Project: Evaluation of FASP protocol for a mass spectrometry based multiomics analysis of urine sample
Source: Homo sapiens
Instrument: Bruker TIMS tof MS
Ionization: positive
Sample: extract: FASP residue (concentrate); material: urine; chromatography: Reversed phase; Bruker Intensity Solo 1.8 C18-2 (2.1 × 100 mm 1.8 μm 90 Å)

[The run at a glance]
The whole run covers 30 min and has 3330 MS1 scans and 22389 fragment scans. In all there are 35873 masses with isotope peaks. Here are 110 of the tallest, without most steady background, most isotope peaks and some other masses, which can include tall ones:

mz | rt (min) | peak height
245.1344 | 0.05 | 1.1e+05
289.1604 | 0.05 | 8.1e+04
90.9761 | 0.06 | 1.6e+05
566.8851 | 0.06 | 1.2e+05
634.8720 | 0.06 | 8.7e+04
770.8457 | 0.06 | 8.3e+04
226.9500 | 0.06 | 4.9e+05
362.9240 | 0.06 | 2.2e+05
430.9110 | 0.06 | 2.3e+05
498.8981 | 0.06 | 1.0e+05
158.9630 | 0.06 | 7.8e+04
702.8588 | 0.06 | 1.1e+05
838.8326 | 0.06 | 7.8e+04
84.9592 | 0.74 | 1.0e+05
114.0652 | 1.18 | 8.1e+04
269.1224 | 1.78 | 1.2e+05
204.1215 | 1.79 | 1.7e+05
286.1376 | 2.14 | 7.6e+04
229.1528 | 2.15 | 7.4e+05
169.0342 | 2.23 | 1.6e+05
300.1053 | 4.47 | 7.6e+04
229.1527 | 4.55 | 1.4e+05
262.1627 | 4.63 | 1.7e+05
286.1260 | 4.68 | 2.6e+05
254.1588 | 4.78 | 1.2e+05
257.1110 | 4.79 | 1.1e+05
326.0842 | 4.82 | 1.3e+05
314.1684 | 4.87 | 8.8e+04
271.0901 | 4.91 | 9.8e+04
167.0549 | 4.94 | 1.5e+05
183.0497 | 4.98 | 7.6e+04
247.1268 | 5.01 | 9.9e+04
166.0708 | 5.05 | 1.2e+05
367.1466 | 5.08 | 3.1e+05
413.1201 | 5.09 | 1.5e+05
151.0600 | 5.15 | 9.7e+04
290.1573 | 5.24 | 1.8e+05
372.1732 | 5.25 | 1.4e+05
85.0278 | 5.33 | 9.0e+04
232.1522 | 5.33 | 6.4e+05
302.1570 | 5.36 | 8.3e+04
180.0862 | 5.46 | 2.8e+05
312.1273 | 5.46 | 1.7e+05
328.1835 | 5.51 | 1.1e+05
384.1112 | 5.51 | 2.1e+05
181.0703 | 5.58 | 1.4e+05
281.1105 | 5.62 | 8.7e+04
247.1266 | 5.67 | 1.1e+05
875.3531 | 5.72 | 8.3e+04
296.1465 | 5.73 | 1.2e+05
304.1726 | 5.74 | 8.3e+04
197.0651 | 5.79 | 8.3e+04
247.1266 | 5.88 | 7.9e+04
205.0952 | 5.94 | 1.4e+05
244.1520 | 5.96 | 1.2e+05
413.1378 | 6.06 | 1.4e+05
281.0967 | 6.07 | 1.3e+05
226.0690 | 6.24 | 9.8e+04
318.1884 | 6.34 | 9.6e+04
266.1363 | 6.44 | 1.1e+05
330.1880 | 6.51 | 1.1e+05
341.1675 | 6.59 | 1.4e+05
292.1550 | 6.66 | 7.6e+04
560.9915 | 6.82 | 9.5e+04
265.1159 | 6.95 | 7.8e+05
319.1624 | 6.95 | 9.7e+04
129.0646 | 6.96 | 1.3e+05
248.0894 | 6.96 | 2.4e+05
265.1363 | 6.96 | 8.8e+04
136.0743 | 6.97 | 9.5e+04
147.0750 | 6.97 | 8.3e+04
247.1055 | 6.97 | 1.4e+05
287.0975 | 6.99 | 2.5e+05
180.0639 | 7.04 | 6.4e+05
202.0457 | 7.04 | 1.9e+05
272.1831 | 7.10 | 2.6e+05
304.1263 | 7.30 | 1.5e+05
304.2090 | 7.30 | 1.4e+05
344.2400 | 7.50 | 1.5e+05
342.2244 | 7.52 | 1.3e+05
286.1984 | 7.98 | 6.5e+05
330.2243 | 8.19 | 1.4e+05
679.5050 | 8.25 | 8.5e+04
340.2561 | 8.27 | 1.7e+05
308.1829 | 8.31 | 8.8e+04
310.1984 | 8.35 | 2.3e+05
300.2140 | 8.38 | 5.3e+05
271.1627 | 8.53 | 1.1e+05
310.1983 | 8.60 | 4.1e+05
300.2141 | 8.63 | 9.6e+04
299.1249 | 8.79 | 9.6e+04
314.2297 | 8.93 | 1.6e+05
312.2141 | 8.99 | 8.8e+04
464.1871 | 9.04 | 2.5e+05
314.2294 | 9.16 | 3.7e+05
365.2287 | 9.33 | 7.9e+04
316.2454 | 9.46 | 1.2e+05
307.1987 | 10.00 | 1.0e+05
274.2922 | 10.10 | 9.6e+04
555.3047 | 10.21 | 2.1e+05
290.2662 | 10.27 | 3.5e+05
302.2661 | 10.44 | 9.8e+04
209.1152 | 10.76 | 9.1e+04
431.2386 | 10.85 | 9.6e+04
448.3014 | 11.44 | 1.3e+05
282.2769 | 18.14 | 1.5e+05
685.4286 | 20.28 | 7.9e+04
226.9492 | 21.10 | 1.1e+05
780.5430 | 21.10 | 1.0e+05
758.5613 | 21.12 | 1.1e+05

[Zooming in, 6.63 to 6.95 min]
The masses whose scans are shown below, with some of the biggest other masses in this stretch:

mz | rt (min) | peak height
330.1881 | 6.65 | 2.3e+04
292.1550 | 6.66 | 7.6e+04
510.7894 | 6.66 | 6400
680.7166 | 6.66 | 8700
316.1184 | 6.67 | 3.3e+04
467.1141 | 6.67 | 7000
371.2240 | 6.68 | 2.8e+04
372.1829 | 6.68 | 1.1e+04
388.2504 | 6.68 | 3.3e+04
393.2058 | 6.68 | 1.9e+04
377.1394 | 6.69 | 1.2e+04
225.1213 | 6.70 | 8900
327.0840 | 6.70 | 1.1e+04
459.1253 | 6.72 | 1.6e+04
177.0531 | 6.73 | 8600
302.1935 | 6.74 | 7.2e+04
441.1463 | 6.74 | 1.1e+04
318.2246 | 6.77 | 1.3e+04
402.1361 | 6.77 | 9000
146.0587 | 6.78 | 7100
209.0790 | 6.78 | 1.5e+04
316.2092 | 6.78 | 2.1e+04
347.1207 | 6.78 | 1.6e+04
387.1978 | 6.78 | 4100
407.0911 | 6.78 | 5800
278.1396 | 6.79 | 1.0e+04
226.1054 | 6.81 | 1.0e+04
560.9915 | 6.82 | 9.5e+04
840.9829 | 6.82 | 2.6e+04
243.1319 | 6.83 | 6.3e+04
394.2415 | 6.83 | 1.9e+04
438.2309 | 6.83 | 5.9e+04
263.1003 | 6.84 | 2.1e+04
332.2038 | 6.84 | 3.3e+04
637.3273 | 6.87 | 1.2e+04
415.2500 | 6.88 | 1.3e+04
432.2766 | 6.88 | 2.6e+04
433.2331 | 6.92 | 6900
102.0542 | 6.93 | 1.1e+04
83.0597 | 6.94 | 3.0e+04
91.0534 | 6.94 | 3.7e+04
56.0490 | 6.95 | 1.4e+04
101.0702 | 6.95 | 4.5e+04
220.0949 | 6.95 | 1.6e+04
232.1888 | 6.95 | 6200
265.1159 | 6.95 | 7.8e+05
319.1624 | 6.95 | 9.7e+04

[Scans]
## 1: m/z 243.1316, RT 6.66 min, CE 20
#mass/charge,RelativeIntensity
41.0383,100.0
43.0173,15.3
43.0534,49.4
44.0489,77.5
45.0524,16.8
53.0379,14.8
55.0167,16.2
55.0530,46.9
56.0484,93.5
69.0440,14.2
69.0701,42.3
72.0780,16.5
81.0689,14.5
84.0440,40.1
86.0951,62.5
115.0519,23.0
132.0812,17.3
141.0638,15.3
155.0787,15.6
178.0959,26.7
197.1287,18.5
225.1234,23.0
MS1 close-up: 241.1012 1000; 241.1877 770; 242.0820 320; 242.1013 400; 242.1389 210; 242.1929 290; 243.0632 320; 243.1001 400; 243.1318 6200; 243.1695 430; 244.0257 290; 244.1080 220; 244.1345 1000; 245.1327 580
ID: The ion is C11H19N2O4+. Confidence 0.95. Class: Carboxylic acids and derivatives.
Assigned peaks:
  41.0383 = C3H5+
  43.0173 = C2H3O+
  43.0534 = C3H7+
  44.0489 = C2H6N+
  53.0379 = C4H5+
  55.0167 = C3H3O+
  55.0530 = C4H7+
  56.0484 = C3H6N+
  69.0440 = C3H5N2+
  69.0701 = C5H9+
  81.0689 = C6H9+
  84.0440 = C4H6NO+
  86.0951 = C5H12N+

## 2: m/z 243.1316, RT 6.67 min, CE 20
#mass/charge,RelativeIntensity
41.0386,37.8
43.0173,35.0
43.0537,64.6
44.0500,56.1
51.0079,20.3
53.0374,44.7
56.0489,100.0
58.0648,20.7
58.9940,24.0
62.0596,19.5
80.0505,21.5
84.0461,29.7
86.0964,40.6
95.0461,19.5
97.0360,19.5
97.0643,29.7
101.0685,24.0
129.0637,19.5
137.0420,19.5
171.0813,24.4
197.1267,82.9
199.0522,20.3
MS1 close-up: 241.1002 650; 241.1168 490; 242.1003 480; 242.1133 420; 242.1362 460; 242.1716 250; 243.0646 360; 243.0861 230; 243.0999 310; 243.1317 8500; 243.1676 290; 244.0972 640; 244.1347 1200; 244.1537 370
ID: Best ion formula, uncertain: C11H19N2O4+. Confidence 0.87.
Assigned peaks:
  41.0386 = C3H5+
  43.0173 = C2H3O+
  43.0537 = C3H7+
  44.0500 = C2H6N+
  53.0374 = C4H5+
  56.0489 = C3H6N+
  58.0648 = C3H8N+
  62.0596 = C2H8NO+
  86.0964 = C5H12N+
  97.0643 = C6H9O+
  197.1267 = C10H17N2O2+ (CH2O2 lost)

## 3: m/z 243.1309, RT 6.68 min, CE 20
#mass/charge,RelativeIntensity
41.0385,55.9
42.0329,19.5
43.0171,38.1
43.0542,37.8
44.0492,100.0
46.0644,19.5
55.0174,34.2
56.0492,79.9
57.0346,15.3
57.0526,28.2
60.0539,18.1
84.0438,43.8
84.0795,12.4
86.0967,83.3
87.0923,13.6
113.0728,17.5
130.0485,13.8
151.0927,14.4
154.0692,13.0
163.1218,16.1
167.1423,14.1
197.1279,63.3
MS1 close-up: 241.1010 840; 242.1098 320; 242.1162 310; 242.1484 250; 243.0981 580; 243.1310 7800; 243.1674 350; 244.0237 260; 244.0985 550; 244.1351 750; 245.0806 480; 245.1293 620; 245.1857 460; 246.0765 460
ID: Likely formula C11H18N2O4 ([M+H]+, ion C11H19N2O4+). Confidence 0.87. Class: Carboxylic acids and derivatives. This scan alone may not settle the call.
Assigned peaks:
  41.0385 = C3H5+
  42.0329 = C2H4N+
  43.0171 = C2H3O+
  43.0542 = C3H7+
  44.0492 = C2H6N+
  46.0644 = C2H8N+
  55.0174 = C3H3O+
  56.0492 = C3H6N+
  84.0438 = C4H6NO+
  84.0795 = C5H10N+
  86.0967 = C5H12N+
  130.0485 = C5H8NO3+
  163.1218 = C10H15N2+ (CH4O4 lost)
  197.1279 = C10H17N2O2+ (CH2O2 lost)

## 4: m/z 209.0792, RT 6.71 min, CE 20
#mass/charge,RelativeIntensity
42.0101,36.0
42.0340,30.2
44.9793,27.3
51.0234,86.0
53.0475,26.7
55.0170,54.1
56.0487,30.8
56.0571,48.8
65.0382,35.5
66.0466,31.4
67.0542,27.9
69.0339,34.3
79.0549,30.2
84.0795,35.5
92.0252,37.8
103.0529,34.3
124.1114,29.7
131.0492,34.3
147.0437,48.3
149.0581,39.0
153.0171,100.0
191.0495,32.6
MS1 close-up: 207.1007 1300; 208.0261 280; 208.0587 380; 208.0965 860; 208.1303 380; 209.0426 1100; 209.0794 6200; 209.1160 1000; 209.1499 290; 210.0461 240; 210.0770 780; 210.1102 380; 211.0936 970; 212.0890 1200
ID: Precursor loses C4H8 to 153.0171, C2H4O2 to 149.0581. Small ions: 67.0542 C5H7+, 65.0382 C5H5+, 56.0487 C3H6N+, 55.0170 C3H3O+, 42.0340 C2H4N+.

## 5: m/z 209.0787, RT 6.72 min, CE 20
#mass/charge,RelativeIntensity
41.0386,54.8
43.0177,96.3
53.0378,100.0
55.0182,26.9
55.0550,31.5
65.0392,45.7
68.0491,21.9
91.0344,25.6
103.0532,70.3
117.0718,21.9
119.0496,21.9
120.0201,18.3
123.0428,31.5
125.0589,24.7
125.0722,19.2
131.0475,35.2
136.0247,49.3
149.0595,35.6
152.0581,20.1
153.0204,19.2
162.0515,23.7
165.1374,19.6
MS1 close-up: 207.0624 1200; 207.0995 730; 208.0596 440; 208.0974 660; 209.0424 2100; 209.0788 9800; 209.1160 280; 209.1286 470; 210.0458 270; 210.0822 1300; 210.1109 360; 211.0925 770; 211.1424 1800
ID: The ion is C11H13O4+. Confidence 0.98.
Assigned peaks:
  41.0386 = C3H5+
  43.0177 = C2H3O+
  53.0378 = C4H5+
  55.0182 = C3H3O+
  103.0532 = C8H7+
  120.0201 = C7H4O2+•
  123.0428 = C7H7O2+ (C4H6O2 lost)
  125.0589 = C7H9O2+ (C4H4O2 lost)
  131.0475 = C9H7O+ (C2H6O3 lost)
  149.0595 = C9H9O2+ (C2H4O2 lost)

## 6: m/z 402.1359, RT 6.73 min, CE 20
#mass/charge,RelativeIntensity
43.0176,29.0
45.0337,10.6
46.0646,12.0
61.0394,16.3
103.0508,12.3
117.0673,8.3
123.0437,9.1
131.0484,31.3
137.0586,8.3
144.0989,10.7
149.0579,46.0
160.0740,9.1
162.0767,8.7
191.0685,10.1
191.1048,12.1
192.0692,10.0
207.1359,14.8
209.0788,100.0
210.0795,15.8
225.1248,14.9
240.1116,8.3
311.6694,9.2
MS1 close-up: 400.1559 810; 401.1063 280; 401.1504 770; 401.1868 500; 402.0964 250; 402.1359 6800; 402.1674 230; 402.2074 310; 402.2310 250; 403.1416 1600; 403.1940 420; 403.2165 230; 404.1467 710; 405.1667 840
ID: Best ion formula, uncertain: C17H24NO10+. Confidence 0.57.
Assigned peaks:
  43.0176 = C2H3O+
  45.0337 = C2H5O+
  123.0437 = C7H7O2+
  131.0484 = C9H7O+
  137.0586 = C8H9O2+
  149.0579 = C9H9O2+
  160.0740 = C10H10NO+
  191.0685 = C11H11O3+
  191.1048 = C12H15O2+
  207.1359 = C13H19O2+
  209.0788 = C11H13O4+
  225.1248 = C16H17O+

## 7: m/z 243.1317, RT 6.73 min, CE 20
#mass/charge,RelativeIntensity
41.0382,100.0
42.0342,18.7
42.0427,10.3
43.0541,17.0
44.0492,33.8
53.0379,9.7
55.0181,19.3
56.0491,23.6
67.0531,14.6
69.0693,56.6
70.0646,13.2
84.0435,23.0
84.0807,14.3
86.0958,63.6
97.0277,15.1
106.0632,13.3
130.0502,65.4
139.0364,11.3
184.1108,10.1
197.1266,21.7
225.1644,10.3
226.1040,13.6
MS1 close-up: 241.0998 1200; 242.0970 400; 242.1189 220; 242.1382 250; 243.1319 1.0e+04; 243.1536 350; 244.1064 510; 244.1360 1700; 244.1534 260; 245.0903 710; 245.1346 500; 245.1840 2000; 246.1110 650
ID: Likely formula C11H18N2O4 ([M+H]+, ion C11H19N2O4+). Confidence 0.83.
Assigned peaks:
  41.0382 = C3H5+
  42.0342 = C2H4N+
  43.0541 = C3H7+
  44.0492 = C2H6N+
  53.0379 = C4H5+
  55.0181 = C3H3O+
  56.0491 = C3H6N+
  67.0531 = C5H7+
  69.0693 = C5H9+
  70.0646 = C4H8N+
  84.0435 = C4H6NO+
  84.0807 = C5H10N+
  86.0958 = C5H12N+
  97.0277 = C5H5O2+
  197.1266 = C10H17N2O2+ (CH2O2 lost)

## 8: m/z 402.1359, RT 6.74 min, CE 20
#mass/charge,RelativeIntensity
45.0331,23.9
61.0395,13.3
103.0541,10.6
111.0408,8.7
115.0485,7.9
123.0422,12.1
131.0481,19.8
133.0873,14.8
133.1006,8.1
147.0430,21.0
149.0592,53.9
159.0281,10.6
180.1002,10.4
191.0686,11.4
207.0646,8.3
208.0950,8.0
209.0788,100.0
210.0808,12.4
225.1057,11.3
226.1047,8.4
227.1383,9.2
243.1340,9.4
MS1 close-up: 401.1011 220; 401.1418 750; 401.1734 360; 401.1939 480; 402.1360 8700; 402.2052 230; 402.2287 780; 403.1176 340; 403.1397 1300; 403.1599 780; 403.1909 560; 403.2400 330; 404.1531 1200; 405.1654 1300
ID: Best ion formula, uncertain: C17H24NO10+. Confidence 0.57.
Assigned peaks:
  45.0331 = C2H5O+
  103.0541 = C8H7+
  123.0422 = C7H7O2+
  131.0481 = C9H7O+
  133.1006 = C10H13+
  147.0430 = C9H7O2+
  149.0592 = C9H9O2+
  159.0281 = C6H7O5+
  180.1002 = C10H14NO2+
  191.0686 = C11H11O3+
  207.0646 = C11H11O4+
  208.0950 = C11H14NO3+
  209.0788 = C11H13O4+

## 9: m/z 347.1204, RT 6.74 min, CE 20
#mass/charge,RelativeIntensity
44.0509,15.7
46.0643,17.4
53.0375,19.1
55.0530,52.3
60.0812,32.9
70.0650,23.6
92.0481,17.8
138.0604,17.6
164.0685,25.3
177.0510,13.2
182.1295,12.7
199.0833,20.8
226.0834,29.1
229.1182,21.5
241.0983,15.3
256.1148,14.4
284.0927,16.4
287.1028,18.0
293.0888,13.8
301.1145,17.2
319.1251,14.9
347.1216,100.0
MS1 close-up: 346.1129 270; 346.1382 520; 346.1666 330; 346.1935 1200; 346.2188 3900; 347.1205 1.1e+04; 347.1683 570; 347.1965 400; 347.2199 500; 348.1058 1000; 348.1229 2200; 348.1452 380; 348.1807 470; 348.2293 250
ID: Best ion formula, uncertain: C17H19N2O6+. The call may need more than this one scan.

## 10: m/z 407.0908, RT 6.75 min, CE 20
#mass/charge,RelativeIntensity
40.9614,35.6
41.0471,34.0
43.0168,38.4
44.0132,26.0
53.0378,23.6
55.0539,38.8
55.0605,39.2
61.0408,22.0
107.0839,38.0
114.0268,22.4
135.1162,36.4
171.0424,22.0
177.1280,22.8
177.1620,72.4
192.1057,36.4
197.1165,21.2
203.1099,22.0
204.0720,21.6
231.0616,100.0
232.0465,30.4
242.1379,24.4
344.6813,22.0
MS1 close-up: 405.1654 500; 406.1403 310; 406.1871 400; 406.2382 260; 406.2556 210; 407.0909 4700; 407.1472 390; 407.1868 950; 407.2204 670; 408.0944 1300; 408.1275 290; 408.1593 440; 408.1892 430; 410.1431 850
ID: Best ion formula, uncertain: C17H20NaO10+. Another ion of the same compound would help confirm this.

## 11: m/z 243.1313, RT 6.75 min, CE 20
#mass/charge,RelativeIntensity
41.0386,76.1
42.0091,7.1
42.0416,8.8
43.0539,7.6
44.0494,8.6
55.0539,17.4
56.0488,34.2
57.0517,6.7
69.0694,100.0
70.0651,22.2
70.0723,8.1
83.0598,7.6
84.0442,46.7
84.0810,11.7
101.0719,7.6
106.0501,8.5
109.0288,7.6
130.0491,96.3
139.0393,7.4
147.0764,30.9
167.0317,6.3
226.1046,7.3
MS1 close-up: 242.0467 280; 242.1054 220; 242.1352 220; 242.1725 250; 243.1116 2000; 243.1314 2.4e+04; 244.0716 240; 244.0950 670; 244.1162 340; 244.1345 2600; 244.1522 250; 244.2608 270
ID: Likely formula C11H18N2O4 ([M+H]+, ion C11H19N2O4+). Confidence 0.96. Class: Carboxylic acids and derivatives.
Assigned peaks:
  41.0386 = C3H5+
  43.0539 = C3H7+
  44.0494 = C2H6N+
  55.0539 = C4H7+
  56.0488 = C3H6N+
  69.0694 = C5H9+
  70.0651 = C4H8N+
  83.0598 = C4H7N2+
  84.0442 = C4H6NO+
  84.0810 = C5H10N+
  130.0491 = C5H8NO3+

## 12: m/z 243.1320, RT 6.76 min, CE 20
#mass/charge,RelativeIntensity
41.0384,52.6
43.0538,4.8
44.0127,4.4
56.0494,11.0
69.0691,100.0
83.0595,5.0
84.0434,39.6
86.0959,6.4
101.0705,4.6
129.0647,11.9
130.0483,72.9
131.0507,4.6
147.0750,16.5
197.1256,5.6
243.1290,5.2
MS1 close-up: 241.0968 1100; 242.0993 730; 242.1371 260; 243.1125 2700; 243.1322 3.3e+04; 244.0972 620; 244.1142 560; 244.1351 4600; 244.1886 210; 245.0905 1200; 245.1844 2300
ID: Likely formula C11H18N2O4 ([M+H]+, ion C11H19N2O4+). Confidence 0.98.
Assigned peaks:
  41.0384 = C3H5+
  43.0538 = C3H7+
  44.0127 = CH2NO+
  56.0494 = C3H6N+
  69.0691 = C5H9+
  83.0595 = C4H7N2+
  84.0434 = C4H6NO+
  86.0959 = C5H12N+
  101.0705 = C4H9N2O+
  129.0647 = C5H9N2O2+
  130.0483 = C5H8NO3+
  147.0750 = C5H11N2O3+ (C6H8O lost)

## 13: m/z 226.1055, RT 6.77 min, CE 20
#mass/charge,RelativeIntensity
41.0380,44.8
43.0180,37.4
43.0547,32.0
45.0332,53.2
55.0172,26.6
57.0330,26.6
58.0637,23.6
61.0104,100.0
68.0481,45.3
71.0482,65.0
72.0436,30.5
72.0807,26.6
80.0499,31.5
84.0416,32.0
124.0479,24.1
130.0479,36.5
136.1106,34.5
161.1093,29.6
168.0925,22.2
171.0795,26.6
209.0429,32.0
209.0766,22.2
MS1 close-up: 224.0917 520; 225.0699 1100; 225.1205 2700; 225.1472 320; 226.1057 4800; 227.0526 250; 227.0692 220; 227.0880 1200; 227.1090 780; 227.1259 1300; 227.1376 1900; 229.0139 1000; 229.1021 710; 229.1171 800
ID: Appears at about the same time as scan 3, and the two masses fit one molecule, C11H18N2O4, as [M+H]+ there and [M+H-NH3]+ here. That would make the ion C11H16NO4+.

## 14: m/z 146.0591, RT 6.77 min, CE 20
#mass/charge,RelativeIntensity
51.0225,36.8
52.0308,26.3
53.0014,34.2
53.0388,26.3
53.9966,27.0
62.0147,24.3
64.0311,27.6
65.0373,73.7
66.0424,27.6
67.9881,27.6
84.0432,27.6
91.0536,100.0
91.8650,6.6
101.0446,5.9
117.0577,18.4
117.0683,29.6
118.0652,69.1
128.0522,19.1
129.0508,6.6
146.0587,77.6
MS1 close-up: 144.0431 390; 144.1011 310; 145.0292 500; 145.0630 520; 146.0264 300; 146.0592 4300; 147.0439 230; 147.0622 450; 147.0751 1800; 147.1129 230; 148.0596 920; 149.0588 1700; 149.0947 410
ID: The ion is C9H8NO+. Confidence 0.91.
Assigned peaks:
  51.0225 = C4H3+ (C5H5NO lost)
  53.0014 = C3HO+ (C6H7N lost)
  53.0388 = C4H5+ (C5H3NO lost)
  53.9966 = C2NO+ (C7H8 lost)
  64.0311 = C5H4+•
  65.0373 = C5H5+ (C4H3NO lost)
  91.0536 = C7H7+ (C2HNO lost)
  118.0652 = C8H8N+ (CO lost)
  146.0587 = precursor

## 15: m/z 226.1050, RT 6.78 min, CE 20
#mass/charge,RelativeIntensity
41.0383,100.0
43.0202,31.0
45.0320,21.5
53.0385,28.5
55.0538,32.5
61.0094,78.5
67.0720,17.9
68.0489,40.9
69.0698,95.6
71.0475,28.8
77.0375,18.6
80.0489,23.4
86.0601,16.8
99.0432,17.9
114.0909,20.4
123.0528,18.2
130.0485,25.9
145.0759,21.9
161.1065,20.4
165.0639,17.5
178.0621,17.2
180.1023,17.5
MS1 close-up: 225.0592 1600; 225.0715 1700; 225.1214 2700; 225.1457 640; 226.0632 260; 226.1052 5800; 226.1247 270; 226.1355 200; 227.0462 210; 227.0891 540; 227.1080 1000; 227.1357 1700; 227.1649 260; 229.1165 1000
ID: Comes out with scan 3, and together they fit one molecule, C11H18N2O4, as [M+H]+ there and [M+H-NH3]+ here. That would make the ion C11H16NO4+.
Assigned peaks:
  41.0383 = C3H5+
  53.0385 = C4H5+
  55.0538 = C4H7+
  68.0489 = C4H6N+
  69.0698 = C5H9+
  77.0375 = C6H5+
  80.0489 = C5H6N+
  86.0601 = C4H8NO+
  99.0432 = C5H7O2+
  114.0909 = C6H12NO+
  130.0485 = C5H8NO3+ (C6H8O lost)
  178.0621 = C10H10O3+•
Chance of each structure for C11H15NO4 [M+H]+:
  CC(C)(C)C1OC(=O)C2(C=O)CCC(=O)N12 (0.20)
  not listed (0.80)

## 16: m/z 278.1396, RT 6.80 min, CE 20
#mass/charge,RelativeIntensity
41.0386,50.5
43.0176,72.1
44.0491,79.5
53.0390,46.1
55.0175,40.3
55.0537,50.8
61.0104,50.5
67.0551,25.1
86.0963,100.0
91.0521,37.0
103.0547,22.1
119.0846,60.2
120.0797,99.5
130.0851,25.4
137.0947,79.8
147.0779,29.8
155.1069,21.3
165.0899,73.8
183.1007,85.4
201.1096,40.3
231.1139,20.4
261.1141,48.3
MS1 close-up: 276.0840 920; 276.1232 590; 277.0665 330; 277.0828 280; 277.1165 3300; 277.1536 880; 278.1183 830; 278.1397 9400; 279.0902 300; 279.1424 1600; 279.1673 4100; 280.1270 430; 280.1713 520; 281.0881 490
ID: Precursor loses NH3 to 261.1141. Ranked ion formulas (unconfirmed): C12H24NO4S+, score 0.86. The first would be C12H23NO4S as [M+H]+. Under C12H24NO4S+: assigned product ions: 261.1141 C12H21O4S+, 183.1007 C10H15O3+, 165.0899 C10H13O2+, 137.0947 C9H13O+, 130.0851 C6H12NO2+, 120.0797 C8H10N+, 119.0846 C9H11+, 86.0963 C5H12N+, 61.0104 C2H5S+, 55.0537 C4H7+, 55.0175 C3H3O+, 53.0390 C4H5+, 44.0491 C2H6N+, 43.0176 C2H3O+, 41.0386 C3H5+.

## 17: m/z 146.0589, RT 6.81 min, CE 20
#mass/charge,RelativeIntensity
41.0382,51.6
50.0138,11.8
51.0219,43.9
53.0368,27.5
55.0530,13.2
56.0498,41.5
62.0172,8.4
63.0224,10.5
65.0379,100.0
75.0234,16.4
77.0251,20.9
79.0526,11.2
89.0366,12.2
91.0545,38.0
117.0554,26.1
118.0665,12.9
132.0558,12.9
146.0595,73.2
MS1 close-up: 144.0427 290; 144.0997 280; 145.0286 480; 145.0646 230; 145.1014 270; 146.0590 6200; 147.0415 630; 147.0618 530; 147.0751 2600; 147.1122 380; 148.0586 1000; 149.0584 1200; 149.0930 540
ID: The ion is C9H8NO+. Confidence 0.99.
Assigned peaks:
  41.0382 = C3H5+
  50.0138 = C4H2+•
  51.0219 = C4H3+ (C5H5NO lost)
  63.0224 = C5H3+ (C4H5NO lost)
  65.0379 = C5H5+ (C4H3NO lost)
  77.0251 = C5H3N+•
  91.0545 = C7H7+ (C2HNO lost)
  146.0595 = precursor

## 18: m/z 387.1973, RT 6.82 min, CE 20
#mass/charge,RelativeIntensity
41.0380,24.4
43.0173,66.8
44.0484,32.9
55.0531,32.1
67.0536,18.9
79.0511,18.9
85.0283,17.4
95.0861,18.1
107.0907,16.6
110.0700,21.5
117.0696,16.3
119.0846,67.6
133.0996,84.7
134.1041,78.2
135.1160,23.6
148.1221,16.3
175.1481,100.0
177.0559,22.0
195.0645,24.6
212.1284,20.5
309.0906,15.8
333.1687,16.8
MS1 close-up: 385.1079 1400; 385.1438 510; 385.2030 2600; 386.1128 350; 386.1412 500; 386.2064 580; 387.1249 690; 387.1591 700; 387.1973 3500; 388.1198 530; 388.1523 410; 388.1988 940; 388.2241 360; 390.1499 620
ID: Best ion formula, uncertain: C19H31O8+.

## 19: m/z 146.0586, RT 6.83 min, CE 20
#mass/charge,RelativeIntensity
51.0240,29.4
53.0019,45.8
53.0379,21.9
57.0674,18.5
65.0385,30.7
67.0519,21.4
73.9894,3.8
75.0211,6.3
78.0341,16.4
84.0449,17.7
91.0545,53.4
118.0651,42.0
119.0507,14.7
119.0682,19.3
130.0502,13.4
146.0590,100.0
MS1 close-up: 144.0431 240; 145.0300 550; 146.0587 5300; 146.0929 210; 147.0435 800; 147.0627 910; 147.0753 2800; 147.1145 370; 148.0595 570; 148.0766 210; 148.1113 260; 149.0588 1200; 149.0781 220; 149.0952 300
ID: The ion is C9H8NO+. Confidence 0.90.
Assigned peaks:
  53.0019 = C3HO+ (C6H7N lost)
  53.0379 = C4H5+ (C5H3NO lost)
  65.0385 = C5H5+ (C4H3NO lost)
  78.0341 = C5H4N+ (C4H4O lost)
  91.0545 = C7H7+ (C2HNO lost)
  118.0651 = C8H8N+ (CO lost)
  146.0590 = precursor

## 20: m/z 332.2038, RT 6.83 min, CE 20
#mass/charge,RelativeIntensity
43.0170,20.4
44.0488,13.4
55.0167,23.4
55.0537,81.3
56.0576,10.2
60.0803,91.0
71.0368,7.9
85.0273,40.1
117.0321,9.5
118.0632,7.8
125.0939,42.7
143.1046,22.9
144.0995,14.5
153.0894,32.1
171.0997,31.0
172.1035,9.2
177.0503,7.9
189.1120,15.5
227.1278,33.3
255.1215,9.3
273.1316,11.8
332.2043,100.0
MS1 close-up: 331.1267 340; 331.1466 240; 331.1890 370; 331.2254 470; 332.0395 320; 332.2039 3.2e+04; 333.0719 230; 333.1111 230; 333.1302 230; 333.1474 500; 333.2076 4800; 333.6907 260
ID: Lipid: CAR 9:1;O2 (C16H29NO6, [M+H]+). The places of the oxygens and of any double bond are not determined.
Assigned peaks:
  43.0170 = C2H3O+
  44.0488 = C2H6N+
  55.0167 = C3H3O+
  55.0537 = C4H7+
  60.0803 = C3H10N+
  85.0273 = C4H5O2+
  117.0321 = C8H5O+
  143.1046 = C8H15O2+
  153.0894 = C9H13O2+
  171.0997 = C9H15O3+
  227.1278 = C15H17NO+•
  255.1215 = C13H19O5+
  273.1316 = C13H21O6+ (C3H9N lost)
  332.2043 = precursor

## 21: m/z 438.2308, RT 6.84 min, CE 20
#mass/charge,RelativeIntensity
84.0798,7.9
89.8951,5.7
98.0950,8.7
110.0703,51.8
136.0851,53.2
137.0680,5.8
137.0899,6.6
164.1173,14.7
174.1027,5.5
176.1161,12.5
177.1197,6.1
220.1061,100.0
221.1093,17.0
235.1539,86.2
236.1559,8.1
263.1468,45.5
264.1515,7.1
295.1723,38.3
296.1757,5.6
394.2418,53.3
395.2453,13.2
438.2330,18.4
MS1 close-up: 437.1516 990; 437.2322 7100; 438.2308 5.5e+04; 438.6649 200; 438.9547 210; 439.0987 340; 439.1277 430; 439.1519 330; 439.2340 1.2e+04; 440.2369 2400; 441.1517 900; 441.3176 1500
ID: Precursor loses CO2 to 394.2418, C8H13NO5 to 235.1539. Small ions: 164.1173 C9H14N3+, 110.0703 C5H8N3+, 84.0798 C5H10N+.

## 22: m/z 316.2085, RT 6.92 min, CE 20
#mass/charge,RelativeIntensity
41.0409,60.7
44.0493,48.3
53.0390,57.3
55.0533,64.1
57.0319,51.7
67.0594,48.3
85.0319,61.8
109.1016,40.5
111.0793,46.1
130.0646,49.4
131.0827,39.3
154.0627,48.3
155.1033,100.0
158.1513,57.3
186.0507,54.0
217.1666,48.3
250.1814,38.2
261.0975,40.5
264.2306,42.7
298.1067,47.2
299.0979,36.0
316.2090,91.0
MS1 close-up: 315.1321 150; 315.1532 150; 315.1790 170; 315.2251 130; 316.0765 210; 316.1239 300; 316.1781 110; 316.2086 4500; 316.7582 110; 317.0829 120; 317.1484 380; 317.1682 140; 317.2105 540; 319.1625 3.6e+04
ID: Best ion formula, uncertain: C16H30NO5+. This scan alone may not settle the call.

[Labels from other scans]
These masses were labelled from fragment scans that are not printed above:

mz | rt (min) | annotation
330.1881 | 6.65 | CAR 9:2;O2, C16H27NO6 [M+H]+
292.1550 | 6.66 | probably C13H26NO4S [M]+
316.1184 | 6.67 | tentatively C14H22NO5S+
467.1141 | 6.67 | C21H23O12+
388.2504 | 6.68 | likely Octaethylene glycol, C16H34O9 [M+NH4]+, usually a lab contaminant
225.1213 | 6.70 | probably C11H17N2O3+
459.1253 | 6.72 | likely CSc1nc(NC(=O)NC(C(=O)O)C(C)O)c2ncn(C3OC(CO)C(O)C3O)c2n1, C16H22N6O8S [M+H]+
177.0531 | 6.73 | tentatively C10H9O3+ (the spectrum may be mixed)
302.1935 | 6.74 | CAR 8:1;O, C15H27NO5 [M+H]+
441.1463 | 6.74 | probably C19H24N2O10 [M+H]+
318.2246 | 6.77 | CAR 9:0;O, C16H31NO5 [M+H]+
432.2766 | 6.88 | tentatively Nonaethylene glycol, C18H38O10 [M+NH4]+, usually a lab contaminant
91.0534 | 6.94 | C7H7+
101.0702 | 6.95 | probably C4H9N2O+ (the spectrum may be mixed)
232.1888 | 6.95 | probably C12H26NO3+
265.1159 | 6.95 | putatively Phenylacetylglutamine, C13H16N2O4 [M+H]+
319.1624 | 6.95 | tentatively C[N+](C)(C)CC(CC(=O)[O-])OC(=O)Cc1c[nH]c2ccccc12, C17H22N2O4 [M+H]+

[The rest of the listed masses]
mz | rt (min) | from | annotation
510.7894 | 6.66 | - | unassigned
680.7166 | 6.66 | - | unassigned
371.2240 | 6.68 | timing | probably [M+H]+ of the molecule that gives 388.2504 (likely Octaethylene glycol), usually a lab contaminant
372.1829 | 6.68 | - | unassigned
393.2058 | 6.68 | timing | probably [M+Na]+ of the molecule that gives 388.2504 (likely Octaethylene glycol), usually a lab contaminant
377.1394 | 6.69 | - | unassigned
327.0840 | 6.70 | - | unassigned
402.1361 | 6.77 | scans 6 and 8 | tentatively C17H24NO10+
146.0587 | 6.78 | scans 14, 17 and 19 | C9H8NO+
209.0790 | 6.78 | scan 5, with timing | C11H13O4+, probably an in-source fragment of the molecule that gives 402.1361 (tentatively C17H24NO10+)
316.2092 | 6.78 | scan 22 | tentatively C16H30NO5+
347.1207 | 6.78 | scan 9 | tentatively C17H19N2O6+
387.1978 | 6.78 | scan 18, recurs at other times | tentatively C19H31O8+ (perhaps background, or a peak's tail)
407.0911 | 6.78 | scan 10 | tentatively C17H20NaO10+
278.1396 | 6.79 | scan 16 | unassigned
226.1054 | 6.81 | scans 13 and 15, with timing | probably [M+H-NH3]+ of the molecule that gives 243.1319 (C11H18N2O4)
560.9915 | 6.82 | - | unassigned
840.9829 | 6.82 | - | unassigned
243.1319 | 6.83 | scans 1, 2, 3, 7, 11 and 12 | probably C11H18N2O4 [M+H]+
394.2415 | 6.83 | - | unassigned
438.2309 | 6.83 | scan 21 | unassigned
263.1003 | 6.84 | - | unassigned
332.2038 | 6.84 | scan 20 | CAR 9:1;O2, C16H29NO6 [M+H]+
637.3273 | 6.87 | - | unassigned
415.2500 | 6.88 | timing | probably [M+H]+ of the molecule that gives 432.2766 (tentatively Nonaethylene glycol), usually a lab contaminant
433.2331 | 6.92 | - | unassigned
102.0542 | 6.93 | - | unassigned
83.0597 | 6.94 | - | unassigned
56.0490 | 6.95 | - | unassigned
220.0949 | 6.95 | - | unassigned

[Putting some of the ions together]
- At 6.68 min, 3 masses probably come from one molecule, likely Octaethylene glycol (C16H34O9), usually a lab contaminant: 388.2504 [M+NH4]+, 371.2240 [M+H]+ and 393.2058 [M+Na]+.
- At 6.83 min, 2 masses probably come from one molecule, C11H18N2O4: 243.1319 [M+H]+ and 226.1054 [M+H-NH3]+.
- At 6.88 min, 2 masses probably come from one molecule, tentatively Nonaethylene glycol (C18H38O10), usually a lab contaminant: 432.2766 [M+NH4]+ and 415.2500 [M+H]+.